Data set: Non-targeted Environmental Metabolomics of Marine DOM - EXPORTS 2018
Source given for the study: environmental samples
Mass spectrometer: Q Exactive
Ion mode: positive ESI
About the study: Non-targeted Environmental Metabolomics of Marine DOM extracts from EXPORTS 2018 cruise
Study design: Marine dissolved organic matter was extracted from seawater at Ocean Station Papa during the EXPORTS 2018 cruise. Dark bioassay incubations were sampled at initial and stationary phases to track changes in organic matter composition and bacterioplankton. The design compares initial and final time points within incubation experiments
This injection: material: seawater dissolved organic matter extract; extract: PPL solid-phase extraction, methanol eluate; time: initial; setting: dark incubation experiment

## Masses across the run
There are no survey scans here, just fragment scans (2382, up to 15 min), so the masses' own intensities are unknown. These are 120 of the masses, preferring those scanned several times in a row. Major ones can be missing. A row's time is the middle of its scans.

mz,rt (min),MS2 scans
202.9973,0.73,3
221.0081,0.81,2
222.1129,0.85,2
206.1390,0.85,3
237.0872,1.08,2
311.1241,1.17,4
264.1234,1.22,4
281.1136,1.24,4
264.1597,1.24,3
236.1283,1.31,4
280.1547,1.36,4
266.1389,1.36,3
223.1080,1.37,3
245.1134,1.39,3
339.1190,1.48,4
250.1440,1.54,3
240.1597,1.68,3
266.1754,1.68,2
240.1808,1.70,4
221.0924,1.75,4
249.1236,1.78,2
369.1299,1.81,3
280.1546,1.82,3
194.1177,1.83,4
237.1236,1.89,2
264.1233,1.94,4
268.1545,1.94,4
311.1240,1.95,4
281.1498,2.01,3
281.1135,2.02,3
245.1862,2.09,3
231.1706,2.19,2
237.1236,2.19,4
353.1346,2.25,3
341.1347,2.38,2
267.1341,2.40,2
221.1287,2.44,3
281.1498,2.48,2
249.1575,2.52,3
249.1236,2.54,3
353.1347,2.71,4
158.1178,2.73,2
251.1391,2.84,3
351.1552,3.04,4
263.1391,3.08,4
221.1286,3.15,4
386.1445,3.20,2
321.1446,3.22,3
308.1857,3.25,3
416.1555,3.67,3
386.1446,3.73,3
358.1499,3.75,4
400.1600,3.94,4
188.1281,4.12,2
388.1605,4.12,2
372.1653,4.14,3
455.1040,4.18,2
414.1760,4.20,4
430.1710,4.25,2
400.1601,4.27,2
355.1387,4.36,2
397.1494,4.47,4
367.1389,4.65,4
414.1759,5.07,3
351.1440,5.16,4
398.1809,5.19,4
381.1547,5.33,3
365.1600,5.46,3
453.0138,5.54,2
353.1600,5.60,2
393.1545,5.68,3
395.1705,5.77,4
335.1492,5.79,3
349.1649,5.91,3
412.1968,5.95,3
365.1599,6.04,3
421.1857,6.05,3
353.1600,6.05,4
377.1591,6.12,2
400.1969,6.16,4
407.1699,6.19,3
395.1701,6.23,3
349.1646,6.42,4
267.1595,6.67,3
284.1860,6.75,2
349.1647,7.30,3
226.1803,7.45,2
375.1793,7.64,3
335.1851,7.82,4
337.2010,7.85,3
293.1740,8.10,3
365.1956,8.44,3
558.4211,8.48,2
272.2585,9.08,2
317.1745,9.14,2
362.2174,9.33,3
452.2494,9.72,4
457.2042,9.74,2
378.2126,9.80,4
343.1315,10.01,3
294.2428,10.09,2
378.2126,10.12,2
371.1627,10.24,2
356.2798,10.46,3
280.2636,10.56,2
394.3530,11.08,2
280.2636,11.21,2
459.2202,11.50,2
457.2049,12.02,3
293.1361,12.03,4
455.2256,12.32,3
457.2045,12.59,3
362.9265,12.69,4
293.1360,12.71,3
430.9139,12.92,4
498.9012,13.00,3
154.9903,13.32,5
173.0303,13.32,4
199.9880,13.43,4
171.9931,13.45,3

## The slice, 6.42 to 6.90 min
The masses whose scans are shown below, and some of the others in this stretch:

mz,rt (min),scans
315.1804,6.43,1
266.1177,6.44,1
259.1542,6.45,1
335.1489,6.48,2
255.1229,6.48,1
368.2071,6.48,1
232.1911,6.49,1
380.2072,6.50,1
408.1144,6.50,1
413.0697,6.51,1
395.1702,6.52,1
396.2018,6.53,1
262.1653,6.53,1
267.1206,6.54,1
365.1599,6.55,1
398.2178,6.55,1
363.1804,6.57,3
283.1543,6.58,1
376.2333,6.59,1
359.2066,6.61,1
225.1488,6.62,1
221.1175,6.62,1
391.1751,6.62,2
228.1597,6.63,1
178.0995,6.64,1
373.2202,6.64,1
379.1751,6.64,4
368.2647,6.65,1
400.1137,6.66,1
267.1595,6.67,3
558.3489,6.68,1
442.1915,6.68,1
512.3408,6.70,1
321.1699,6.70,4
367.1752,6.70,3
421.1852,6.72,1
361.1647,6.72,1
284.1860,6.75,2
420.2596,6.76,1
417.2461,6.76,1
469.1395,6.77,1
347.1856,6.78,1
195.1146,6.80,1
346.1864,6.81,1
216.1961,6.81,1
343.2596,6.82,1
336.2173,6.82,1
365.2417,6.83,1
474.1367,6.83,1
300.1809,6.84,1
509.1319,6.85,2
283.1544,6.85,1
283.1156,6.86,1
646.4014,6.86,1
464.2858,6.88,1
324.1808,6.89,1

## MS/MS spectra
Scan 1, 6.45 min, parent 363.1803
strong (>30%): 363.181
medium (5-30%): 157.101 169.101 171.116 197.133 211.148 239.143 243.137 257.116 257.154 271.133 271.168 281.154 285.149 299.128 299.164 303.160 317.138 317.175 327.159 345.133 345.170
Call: Composition C20H27O6+; not identified further.
Fragment ions:
157.101: C12H13+
169.101: C13H13+
171.116: C13H15+
197.133: C15H17+
211.148: C16H19+
239.143: C17H19O+
257.154: C17H21O2+
271.133: C17H19O3+ (loss of C3H8O3)
281.154: C19H21O2+
285.149: C18H21O3+ (loss of C2H6O3)
299.128: C18H19O4+
299.164: C19H23O3+ (loss of CH2O2 + H2O)
303.160: C18H23O4+ (loss of C2H4O2)
317.138: C18H21O5+ (loss of C2H6O)
317.175: C19H25O4+ (loss of CH2O2)
327.159: C20H23O4+ (loss of 2 H2O)
345.170: C20H25O5+ (loss of H2O)
363.181: precursor

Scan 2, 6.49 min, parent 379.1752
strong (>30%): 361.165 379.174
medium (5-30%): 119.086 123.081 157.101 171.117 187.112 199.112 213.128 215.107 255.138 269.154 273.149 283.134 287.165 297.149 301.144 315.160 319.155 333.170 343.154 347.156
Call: Composition C20H27O7+; not identified further.
Fragment ions:
119.086: C9H11+
157.101: C12H13+
171.117: C13H15+
187.112: C13H15O+
199.112: C14H15O+
213.128: C15H17O+
215.107: C14H15O2+
255.138: C17H19O2+
269.154: C18H21O2+
273.149: C17H21O3+
283.134: C18H19O3+
287.165: C18H23O3+ (loss of C2H4O4)
297.149: C19H21O3+
301.144: C18H21O4+ (loss of C2H6O3)
315.160: C19H23O4+ (loss of CH2O2 + H2O)
319.155: C18H23O5+ (loss of C2H4O2)
333.170: C19H25O5+ (loss of CH2O2)
343.154: C20H23O5+ (loss of 2 H2O)
361.165: C20H25O6+ (loss of H2O)
379.174: precursor

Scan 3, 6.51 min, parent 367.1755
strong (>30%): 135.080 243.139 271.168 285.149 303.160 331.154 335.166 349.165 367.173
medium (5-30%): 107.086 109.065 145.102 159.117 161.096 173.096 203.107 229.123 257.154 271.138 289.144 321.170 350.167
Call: Likely formula C19H26O7 ([M+H]+, ion C19H27O7+).
Fragment ions:
107.086: C8H11+
109.065: C7H9O+
135.080: C9H11O+
145.102: C11H13+
159.117: C12H15+
161.096: C11H13O+
173.096: C12H13O+
203.107: C13H15O2+
229.123: C15H17O2+
243.139: C16H19O2+
257.154: C17H21O2+
271.168: C18H23O2+ (loss of CH4O5)
285.149: C18H21O3+
289.144: C17H21O4+ (loss of C2H6O3)
303.160: C18H23O4+ (loss of CH2O2 + H2O)
321.170: C18H25O5+ (loss of CH2O2)
331.154: C19H23O5+ (loss of 2 H2O)
349.165: C19H25O6+ (loss of H2O)
367.173: precursor

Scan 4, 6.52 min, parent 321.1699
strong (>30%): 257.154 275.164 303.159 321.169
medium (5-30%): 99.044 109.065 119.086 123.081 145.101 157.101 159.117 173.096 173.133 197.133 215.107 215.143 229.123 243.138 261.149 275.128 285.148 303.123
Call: Composition C18H25O5+; not identified further.
Fragment ions:
99.044: C5H7O2+
109.065: C7H9O+
119.086: C9H11+
145.101: C11H13+
157.101: C12H13+
159.117: C12H15+
173.096: C12H13O+
173.133: C13H17+
197.133: C15H17+
215.107: C14H15O2+
215.143: C15H19O+
229.123: C15H17O2+ (loss of C3H8O3)
243.138: C16H19O2+ (loss of C2H6O3)
257.154: C17H21O2+ (loss of CH2O2 + H2O)
261.149: C16H21O3+ (loss of C2H4O2)
275.128: C16H19O4+ (loss of C2H6O)
275.164: C17H23O3+ (loss of CH2O2)
285.148: C18H21O3+ (loss of 2 H2O)
303.159: C18H23O4+ (loss of H2O)
321.169: precursor

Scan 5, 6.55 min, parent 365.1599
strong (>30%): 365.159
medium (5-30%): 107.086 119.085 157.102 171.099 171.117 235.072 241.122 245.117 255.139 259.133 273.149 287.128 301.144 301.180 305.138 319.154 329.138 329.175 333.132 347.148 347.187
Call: Likely formula C19H24O7 ([M+H]+, ion C19H25O7+).
Fragment ions:
107.086: C8H11+
119.085: C9H11+
157.102: C12H13+
171.117: C13H15+
241.122: C16H17O2+
245.117: C15H17O3+
255.139: C17H19O2+
259.133: C16H19O3+
273.149: C17H21O3+ (loss of C2H4O4)
287.128: C17H19O4+ (loss of C2H6O3)
301.144: C18H21O4+ (loss of CH2O2 + H2O)
305.138: C17H21O5+ (loss of C2H4O2)
319.154: C18H23O5+ (loss of CH2O2)
329.138: C19H21O5+ (loss of 2 H2O)
347.148: C19H23O6+ (loss of H2O)
365.159: precursor

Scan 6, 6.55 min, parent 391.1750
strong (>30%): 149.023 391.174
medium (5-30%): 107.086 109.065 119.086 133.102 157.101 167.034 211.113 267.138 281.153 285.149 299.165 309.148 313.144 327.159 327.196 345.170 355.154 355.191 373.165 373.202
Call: Composition C21H27O7+; not identified further.
Fragment ions:
107.086: C8H11+
109.065: C7H9O+
119.086: C9H11+
133.102: C10H13+
149.023: C8H5O3+
157.101: C12H13+
167.034: C8H7O4+
211.113: C15H15O+
267.138: C18H19O2+
281.153: C19H21O2+
285.149: C18H21O3+
299.165: C19H23O3+ (loss of C2H4O4)
309.148: C20H21O3+
313.144: C19H21O4+ (loss of C2H6O3)
327.159: C20H23O4+ (loss of CH2O2 + H2O)
345.170: C20H25O5+ (loss of CH2O2)
355.154: C21H23O5+ (loss of 2 H2O)
373.165: C21H25O6+ (loss of H2O)
391.174: precursor

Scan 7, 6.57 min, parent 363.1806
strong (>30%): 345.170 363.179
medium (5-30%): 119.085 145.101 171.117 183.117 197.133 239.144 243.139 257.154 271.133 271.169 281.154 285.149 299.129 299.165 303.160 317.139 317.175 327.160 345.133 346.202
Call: Composition C20H27O6+; not identified further.
Fragment ions:
119.085: C9H11+
145.101: C11H13+
171.117: C13H15+
183.117: C14H15+
197.133: C15H17+
239.144: C17H19O+
257.154: C17H21O2+
271.133: C17H19O3+ (loss of C3H8O3)
271.169: C18H23O2+ (loss of C2H4O4)
281.154: C19H21O2+
285.149: C18H21O3+ (loss of C2H6O3)
299.165: C19H23O3+ (loss of CH2O2 + H2O)
303.160: C18H23O4+ (loss of C2H4O2)
317.139: C18H21O5+ (loss of C2H6O)
317.175: C19H25O4+ (loss of CH2O2)
327.160: C20H23O4+ (loss of 2 H2O)
345.170: C20H25O5+ (loss of H2O)
363.179: precursor

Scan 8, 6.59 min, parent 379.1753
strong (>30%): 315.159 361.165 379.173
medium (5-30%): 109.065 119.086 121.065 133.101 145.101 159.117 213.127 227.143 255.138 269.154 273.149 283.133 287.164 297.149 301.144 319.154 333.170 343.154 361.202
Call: Composition C20H27O7+; not identified further.
Fragment ions:
109.065: C7H9O+
119.086: C9H11+
121.065: C8H9O+
133.101: C10H13+
145.101: C11H13+
159.117: C12H15+
213.127: C15H17O+
227.143: C16H19O+
255.138: C17H19O2+
269.154: C18H21O2+
273.149: C17H21O3+
283.133: C18H19O3+
287.164: C18H23O3+ (loss of C2H4O4)
297.149: C19H21O3+
301.144: C18H21O4+ (loss of C2H6O3)
315.159: C19H23O4+ (loss of CH2O2 + H2O)
319.154: C18H23O5+ (loss of C2H4O2)
333.170: C19H25O5+ (loss of CH2O2)
343.154: C20H23O5+ (loss of 2 H2O)
361.165: C20H25O6+ (loss of H2O)
379.173: precursor

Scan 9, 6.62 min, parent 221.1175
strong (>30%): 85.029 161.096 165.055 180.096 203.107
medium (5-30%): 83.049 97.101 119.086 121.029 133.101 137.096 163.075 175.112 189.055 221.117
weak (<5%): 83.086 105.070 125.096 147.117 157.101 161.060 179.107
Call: Composition C13H17O3+; not identified further.
Fragment ions:
83.049: C5H7O+
85.029: C4H5O2+
97.101: C7H13+
105.070: C8H9+
119.086: C9H11+
121.029: C7H5O2+
125.096: C8H13O+ (loss of C5H4O2)
133.101: C10H13+ (loss of C3H4O3)
137.096: C9H13O+ (loss of C4H4O2)
161.096: C11H13O+ (loss of C2H4O2)
163.075: C10H11O2+ (loss of C3H6O)
165.055: C9H9O3+ (loss of C4H8)
175.112: C12H15O+ (loss of CH2O2)
179.107: C11H15O2+ (loss of C2H2O)
203.107: C13H15O2+ (loss of H2O)
221.117: precursor

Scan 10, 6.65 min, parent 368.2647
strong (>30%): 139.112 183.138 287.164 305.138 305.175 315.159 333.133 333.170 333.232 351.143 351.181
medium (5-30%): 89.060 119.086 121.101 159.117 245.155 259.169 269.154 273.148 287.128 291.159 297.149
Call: Small ions: 159.117 C12H15+, 139.112 C9H15O+, 121.101 C9H13+, 119.086 C9H11+, 89.060 C4H9O2+. Often a marker: 89.060 (polyethylene glycol unit); isomers are possible. No confident formula. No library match.

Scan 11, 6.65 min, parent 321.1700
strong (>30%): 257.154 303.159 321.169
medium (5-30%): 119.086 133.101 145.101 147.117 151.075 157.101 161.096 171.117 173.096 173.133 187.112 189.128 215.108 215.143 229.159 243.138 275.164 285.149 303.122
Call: Composition C18H25O5+; not identified further.
Fragment ions:
119.086: C9H11+
133.101: C10H13+
145.101: C11H13+
147.117: C11H15+
151.075: C9H11O2+
157.101: C12H13+
161.096: C11H13O+
171.117: C13H15+
173.096: C12H13O+
173.133: C13H17+
187.112: C13H15O+
189.128: C13H17O+
215.108: C14H15O2+
215.143: C15H19O+
229.159: C16H21O+ (loss of C2H4O4)
243.138: C16H19O2+ (loss of C2H6O3)
257.154: C17H21O2+ (loss of CH2O2 + H2O)
275.164: C17H23O3+ (loss of CH2O2)
285.149: C18H21O3+ (loss of 2 H2O)
303.159: C18H23O4+ (loss of H2O)
321.169: precursor

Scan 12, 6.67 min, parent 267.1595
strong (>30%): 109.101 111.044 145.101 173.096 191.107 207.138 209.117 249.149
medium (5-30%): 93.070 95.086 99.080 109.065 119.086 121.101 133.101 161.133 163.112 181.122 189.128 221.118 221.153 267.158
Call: Composition C15H23O4+; not identified further.
Fragment ions:
93.070: C7H9+
95.086: C7H11+
99.080: C6H11O+
109.065: C7H9O+
109.101: C8H13+
111.044: C6H7O2+
119.086: C9H11+
121.101: C9H13+
133.101: C10H13+
145.101: C11H13+
161.133: C12H17+
163.112: C11H15O+
173.096: C12H13O+
181.122: C11H17O2+ (loss of C4H6O2)
189.128: C13H17O+ (loss of C2H6O3)
191.107: C12H15O2+ (loss of C3H8O2)
207.138: C13H19O2+ (loss of C2H4O2)
209.117: C12H17O3+ (loss of C3H6O)
221.118: C13H17O3+ (loss of C2H6O)
221.153: C14H21O2+ (loss of CH2O2)
249.149: C15H21O3+ (loss of H2O)
267.158: precursor

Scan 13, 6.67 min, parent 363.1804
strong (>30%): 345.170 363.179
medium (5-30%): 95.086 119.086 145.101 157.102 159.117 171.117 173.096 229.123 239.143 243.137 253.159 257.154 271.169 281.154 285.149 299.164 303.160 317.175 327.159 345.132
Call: Likely formula C20H26O6 ([M+H]+, ion C20H27O6+).
Fragment ions:
95.086: C7H11+
119.086: C9H11+
145.101: C11H13+
157.102: C12H13+
159.117: C12H15+
171.117: C13H15+
173.096: C12H13O+
229.123: C15H17O2+
239.143: C17H19O+
243.137: C16H19O2+
253.159: C18H21O+
257.154: C17H21O2+
271.169: C18H23O2+ (loss of C2H4O4)
281.154: C19H21O2+
285.149: C18H21O3+ (loss of C2H6O3)
299.164: C19H23O3+ (loss of CH2O2 + H2O)
303.160: C18H23O4+ (loss of C2H4O2)
317.175: C19H25O4+ (loss of CH2O2)
327.159: C20H23O4+ (loss of 2 H2O)
345.170: C20H25O5+ (loss of H2O)
363.179: precursor

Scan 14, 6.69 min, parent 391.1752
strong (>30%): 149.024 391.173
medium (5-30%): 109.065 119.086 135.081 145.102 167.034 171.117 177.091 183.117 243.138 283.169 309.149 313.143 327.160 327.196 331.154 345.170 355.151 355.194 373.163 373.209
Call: Likely formula C21H26O7 ([M+H]+, ion C21H27O7+).
Fragment ions:
109.065: C7H9O+
119.086: C9H11+
135.081: C9H11O+
145.102: C11H13+
149.024: C8H5O3+
167.034: C8H7O4+
171.117: C13H15+
177.091: C11H13O2+
183.117: C14H15+
243.138: C16H19O2+
283.169: C19H23O2+
309.149: C20H21O3+
313.143: C19H21O4+ (loss of C2H6O3)
327.160: C20H23O4+ (loss of CH2O2 + H2O)
331.154: C19H23O5+ (loss of C2H4O2)
345.170: C20H25O5+ (loss of CH2O2)
391.173: precursor

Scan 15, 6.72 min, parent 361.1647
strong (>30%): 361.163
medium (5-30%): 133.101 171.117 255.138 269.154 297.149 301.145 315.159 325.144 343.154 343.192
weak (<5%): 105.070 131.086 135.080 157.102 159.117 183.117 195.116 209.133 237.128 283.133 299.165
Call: Composition C20H25O6+; not identified further.
Fragment ions:
105.070: C8H9+
131.086: C10H11+
133.101: C10H13+
135.080: C9H11O+
157.102: C12H13+
159.117: C12H15+
171.117: C13H15+
183.117: C14H15+
195.116: C15H15+
209.133: C16H17+
237.128: C17H17O+
255.138: C17H19O2+
269.154: C18H21O2+ (loss of C2H4O4)
283.133: C18H19O3+ (loss of C2H6O3)
297.149: C19H21O3+ (loss of CH2O2 + H2O)
299.165: C19H23O3+ (loss of CH2O3)
301.145: C18H21O4+ (loss of C2H4O2)
315.159: C19H23O4+ (loss of CH2O2)
325.144: C20H21O4+ (loss of 2 H2O)
343.154: C20H23O5+ (loss of H2O)
361.163: precursor

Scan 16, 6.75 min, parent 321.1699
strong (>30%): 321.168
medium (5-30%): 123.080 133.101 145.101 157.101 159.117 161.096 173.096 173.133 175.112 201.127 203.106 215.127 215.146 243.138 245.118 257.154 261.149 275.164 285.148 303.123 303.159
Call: Composition C18H25O5+; not identified further.
Fragment ions:
133.101: C10H13+
145.101: C11H13+
157.101: C12H13+
159.117: C12H15+
161.096: C11H13O+
173.096: C12H13O+
173.133: C13H17+
175.112: C12H15O+
201.127: C14H17O+
203.106: C13H15O2+
215.127: C11H19O4+
243.138: C16H19O2+ (loss of C2H6O3)
245.118: C15H17O3+ (loss of C3H8O2)
257.154: C17H21O2+ (loss of CH2O2 + H2O)
261.149: C16H21O3+ (loss of C2H4O2)
275.164: C17H23O3+ (loss of CH2O2)
285.148: C18H21O3+ (loss of 2 H2O)
303.159: C18H23O4+ (loss of H2O)
321.168: precursor

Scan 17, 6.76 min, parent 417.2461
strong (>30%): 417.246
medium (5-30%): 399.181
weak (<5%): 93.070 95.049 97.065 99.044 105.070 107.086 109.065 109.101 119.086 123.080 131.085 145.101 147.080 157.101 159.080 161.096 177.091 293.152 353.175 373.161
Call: Likely formula C19H38O8 ([M+Na]+, ion C19H38NaO8+). Another ion of the same compound would help confirm this.
Fragment ions:
93.070: C7H9+
95.049: C6H7O+
97.065: C6H9O+
99.044: C5H7O2+
105.070: C8H9+
107.086: C8H11+
109.065: C7H9O+
109.101: C8H13+
119.086: C9H11+
131.085: C10H11+
145.101: C11H13+
147.080: C10H11O+
157.101: C12H13+
159.080: C11H11O+
161.096: C11H13O+
177.091: C11H13O2+
417.246: precursor

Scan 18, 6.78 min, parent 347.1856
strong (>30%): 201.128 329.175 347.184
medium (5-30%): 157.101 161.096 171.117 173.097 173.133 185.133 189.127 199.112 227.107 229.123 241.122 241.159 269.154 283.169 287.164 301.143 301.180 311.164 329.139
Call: Composition C20H27O5+; not identified further.
Fragment ions:
157.101: C12H13+
161.096: C11H13O+
171.117: C13H15+
173.097: C12H13O+
173.133: C13H17+
185.133: C14H17+
189.127: C13H17O+
199.112: C14H15O+
201.128: C14H17O+
227.107: C15H15O2+
229.123: C15H17O2+
241.122: C16H17O2+
241.159: C17H21O+
269.154: C18H21O2+ (loss of C2H6O3)
283.169: C19H23O2+ (loss of CH2O2 + H2O)
287.164: C18H23O3+ (loss of C2H4O2)
301.143: C18H21O4+ (loss of C2H6O)
301.180: C19H25O3+ (loss of CH2O2)
311.164: C20H23O3+ (loss of 2 H2O)
329.175: C20H25O4+ (loss of H2O)
347.184: precursor

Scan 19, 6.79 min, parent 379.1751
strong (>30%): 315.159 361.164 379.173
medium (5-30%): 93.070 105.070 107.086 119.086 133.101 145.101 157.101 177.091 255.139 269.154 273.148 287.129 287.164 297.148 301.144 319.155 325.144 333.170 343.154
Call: Likely formula C20H26O7 ([M+H]+, ion C20H27O7+).
Fragment ions:
93.070: C7H9+
105.070: C8H9+
107.086: C8H11+
119.086: C9H11+
133.101: C10H13+
145.101: C11H13+
157.101: C12H13+
177.091: C11H13O2+
269.154: C18H21O2+
273.148: C17H21O3+
287.129: C17H19O4+ (loss of C3H8O3)
287.164: C18H23O3+ (loss of C2H4O4)
297.148: C19H21O3+
301.144: C18H21O4+ (loss of C2H6O3)
315.159: C19H23O4+ (loss of CH2O2 + H2O)
319.155: C18H23O5+ (loss of C2H4O2)
325.144: C20H21O4+ (loss of 3 H2O)
333.170: C19H25O5+ (loss of CH2O2)
343.154: C20H23O5+ (loss of 2 H2O)
361.164: C20H25O6+ (loss of H2O)
379.173: precursor

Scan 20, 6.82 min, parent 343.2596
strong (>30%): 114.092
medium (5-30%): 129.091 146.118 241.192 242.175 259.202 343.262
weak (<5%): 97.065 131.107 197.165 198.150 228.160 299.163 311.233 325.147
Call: Likely formula C18H34N2O4 ([M+H]+, ion C18H35N2O4+). Class: Fatty Acyls.
Fragment ions:
114.092: C6H12NO+
129.091: C7H13O2+
146.118: C7H16NO2+
228.160: C12H22NO3+
241.192: C13H25N2O2+
242.175: C13H24NO3+
259.202: C13H27N2O3+ (loss of C5H8O)
343.262: precursor

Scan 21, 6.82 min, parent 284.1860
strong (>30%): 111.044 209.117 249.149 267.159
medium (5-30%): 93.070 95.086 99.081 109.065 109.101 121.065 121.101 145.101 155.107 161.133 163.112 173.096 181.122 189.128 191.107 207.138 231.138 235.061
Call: Likely formula C15H22O4 ([M+NH4]+, ion C15H26NO4+).
Fragment ions:
93.070: C7H9+
95.086: C7H11+
99.081: C6H11O+
109.065: C7H9O+
109.101: C8H13+
111.044: C6H7O2+
121.065: C8H9O+
121.101: C9H13+
145.101: C11H13+
155.107: C9H15O2+
161.133: C12H17+
163.112: C11H15O+
173.096: C12H13O+
181.122: C11H17O2+
189.128: C13H17O+
191.107: C12H15O2+
207.138: C13H19O2+ (loss of C2H7NO2)
209.117: C12H17O3+ (loss of C3H9NO)
231.138: C15H19O2+ (loss of 2 H2O + NH3)
249.149: C15H21O3+ (loss of H2O + NH3)
267.159: C15H23O4+ (loss of NH3)

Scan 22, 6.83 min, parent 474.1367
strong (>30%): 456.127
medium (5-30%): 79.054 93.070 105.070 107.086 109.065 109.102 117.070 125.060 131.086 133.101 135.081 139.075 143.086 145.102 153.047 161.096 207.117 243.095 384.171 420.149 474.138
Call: Losses from the precursor: H2O to 456.127. Tentative formulas, best first: C16H29NO13P+, score 0.90. If right, neutral C16H28NO13P, [M+H]+. If C16H29NO13P+: assigned ions: 456.127 C16H27NO12P+, 207.117 C16H15+, 161.096 C11H13O+, 145.102 C11H13+, 143.086 C11H11+, 139.075 C8H11O2+, 135.081 C9H11O+, 133.101 C10H13+, 131.086 C10H11+, 125.060 C7H9O2+, 117.070 C9H9+, 109.102 C8H13+, 109.065 C7H9O+, 107.086 C8H11+, 105.070 C8H9+, 93.070 C7H9+, 79.054 C6H7+. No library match.

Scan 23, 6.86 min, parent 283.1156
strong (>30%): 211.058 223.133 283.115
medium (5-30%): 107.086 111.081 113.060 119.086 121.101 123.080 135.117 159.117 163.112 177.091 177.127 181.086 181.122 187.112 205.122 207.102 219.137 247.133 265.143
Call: Likely formula C12H20O6 ([M+Na]+, ion C12H20NaO6+).
Structure candidates for C12H20O6 [M+Na]+, most likely first:
bis(1-methoxypropan-2-yl) (Z)-but-2-enedioate, COCC(C)OC(=O)C=CC(=O)OC(C)COC: 9%
bis(1-hydroxybutyl) (Z)-but-2-enedioate, CCCC(O)OC(=O)C=CC(=O)OC(O)CCC: 4%
something else: 87%
Fragment ions:
107.086: C8H11+
111.081: C7H11O+
113.060: C6H9O2+
119.086: C9H11+
121.101: C9H13+
135.117: C10H15+
163.112: C11H15O+
177.091: C11H13O2+
181.086: C10H13O3+
181.122: C11H17O2+
207.102: C12H15O3+
211.058: C8H12NaO5+ (loss of C4H8O)
283.115: precursor

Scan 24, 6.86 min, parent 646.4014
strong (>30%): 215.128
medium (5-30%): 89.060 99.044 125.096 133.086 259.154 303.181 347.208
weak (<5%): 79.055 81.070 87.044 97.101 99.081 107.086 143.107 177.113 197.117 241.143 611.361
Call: Likely formula C29H56O14 ([M+NH4]+, ion C29H60NO14+).
Structure candidates for C29H56O14 [M+NH4]+, most likely first:
O=C(O)CCCCCCCC(=O)OCCOCCOCCOCCOCCOCCOCCOCCOCCOCCO (in silico): 16%
something else: 84%
Fragment ions:
89.060: C4H9O2+
99.044: C5H7O2+
125.096: C8H13O+
133.086: C6H13O3+
215.128: C11H19O4+
259.154: C13H23O5+

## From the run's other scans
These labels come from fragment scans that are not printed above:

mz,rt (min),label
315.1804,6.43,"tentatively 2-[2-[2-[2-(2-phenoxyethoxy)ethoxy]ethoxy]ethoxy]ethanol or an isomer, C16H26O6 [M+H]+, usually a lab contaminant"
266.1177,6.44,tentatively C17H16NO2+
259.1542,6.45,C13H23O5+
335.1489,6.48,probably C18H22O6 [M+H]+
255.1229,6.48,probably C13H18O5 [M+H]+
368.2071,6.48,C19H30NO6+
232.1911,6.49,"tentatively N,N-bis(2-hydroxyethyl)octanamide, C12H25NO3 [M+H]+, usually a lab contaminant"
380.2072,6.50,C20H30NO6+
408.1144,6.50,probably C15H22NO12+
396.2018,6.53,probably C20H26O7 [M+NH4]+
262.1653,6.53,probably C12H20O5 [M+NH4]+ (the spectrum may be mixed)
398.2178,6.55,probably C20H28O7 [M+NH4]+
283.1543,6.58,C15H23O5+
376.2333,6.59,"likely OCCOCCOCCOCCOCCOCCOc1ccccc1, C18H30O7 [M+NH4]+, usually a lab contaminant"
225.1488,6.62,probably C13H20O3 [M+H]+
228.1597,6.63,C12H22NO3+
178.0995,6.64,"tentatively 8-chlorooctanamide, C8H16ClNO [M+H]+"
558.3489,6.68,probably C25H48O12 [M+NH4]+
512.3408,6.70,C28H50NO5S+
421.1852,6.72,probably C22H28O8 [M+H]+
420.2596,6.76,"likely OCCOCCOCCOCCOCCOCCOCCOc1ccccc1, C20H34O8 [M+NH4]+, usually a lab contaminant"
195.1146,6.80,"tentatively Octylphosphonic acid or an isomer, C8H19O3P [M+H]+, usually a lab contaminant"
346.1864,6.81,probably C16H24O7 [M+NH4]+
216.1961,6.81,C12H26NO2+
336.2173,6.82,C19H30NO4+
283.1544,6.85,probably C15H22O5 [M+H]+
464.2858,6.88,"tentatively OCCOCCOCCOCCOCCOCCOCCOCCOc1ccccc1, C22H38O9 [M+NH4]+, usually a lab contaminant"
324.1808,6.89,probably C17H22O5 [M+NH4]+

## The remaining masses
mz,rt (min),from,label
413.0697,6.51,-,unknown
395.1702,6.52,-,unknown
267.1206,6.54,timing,probably [M+Na]+ of the molecule that gives 262.1653 (C12H20O5)
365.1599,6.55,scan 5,probably C19H24O7 [M+H]+
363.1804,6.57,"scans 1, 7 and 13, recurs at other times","probably C20H26O6 [M+H]+ (perhaps background, or a peak's tail)"
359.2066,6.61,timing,"probably [M+H]+ of the molecule that gives 376.2333 (likely OCCOCCOCCOCCOCCOCCOc1ccccc1), usually a lab contaminant"
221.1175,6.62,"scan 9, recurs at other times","C13H17O3+ (perhaps background, or a peak's tail)"
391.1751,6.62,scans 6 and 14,probably C21H26O7 [M+H]+
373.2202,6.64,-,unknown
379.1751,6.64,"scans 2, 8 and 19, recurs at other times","probably C20H26O7 [M+H]+ (perhaps background, or a peak's tail)"
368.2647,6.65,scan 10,unknown
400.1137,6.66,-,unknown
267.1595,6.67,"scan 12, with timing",probably [M+H]+ of the molecule that gives 284.1860 (C15H22O4)
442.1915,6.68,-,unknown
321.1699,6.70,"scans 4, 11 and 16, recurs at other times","C18H25O5+ (perhaps background, or a peak's tail)"
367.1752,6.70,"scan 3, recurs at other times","probably C19H26O7 [M+H]+ (perhaps background, or a peak's tail)"
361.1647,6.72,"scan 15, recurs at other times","C20H25O6+ (perhaps background, or a peak's tail)"
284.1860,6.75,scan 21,probably C15H22O4 [M+NH4]+
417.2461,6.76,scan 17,probably C19H38O8 [M+Na]+
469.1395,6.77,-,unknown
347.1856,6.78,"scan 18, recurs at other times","C20H27O5+ (perhaps background, or a peak's tail)"
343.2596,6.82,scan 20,probably C18H34N2O4 [M+H]+
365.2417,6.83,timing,probably [M+Na]+ of the molecule that gives 343.2596 (C18H34N2O4)
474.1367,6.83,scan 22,unknown
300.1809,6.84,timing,probably [M+NH4]+ of the molecule that gives 283.1544 (C15H22O5)
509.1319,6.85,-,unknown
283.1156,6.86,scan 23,probably C12H20O6 [M+Na]+
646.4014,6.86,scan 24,probably C29H56O14 [M+NH4]+

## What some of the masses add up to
- At 6.53 min, 2 masses probably come from one molecule, C12H20O5: 262.1653 [M+NH4]+ and 267.1206 [M+Na]+.
- At 6.59 min, 2 masses probably come from one molecule, likely OCCOCCOCCOCCOCCOCCOc1ccccc1 (C18H30O7), usually a lab contaminant: 376.2333 [M+NH4]+ and 359.2066 [M+H]+.
- At 6.75 min, 2 masses probably come from one molecule, C15H22O4: 284.1860 [M+NH4]+ and 267.1595 [M+H]+.
- At 6.82 min, 2 masses probably come from one molecule, C18H34N2O4: 343.2596 [M+H]+ and 365.2417 [M+Na]+.
- At 6.85 min, 2 masses probably come from one molecule, C15H22O5: 283.1544 [M+H]+ and 300.1809 [M+NH4]+.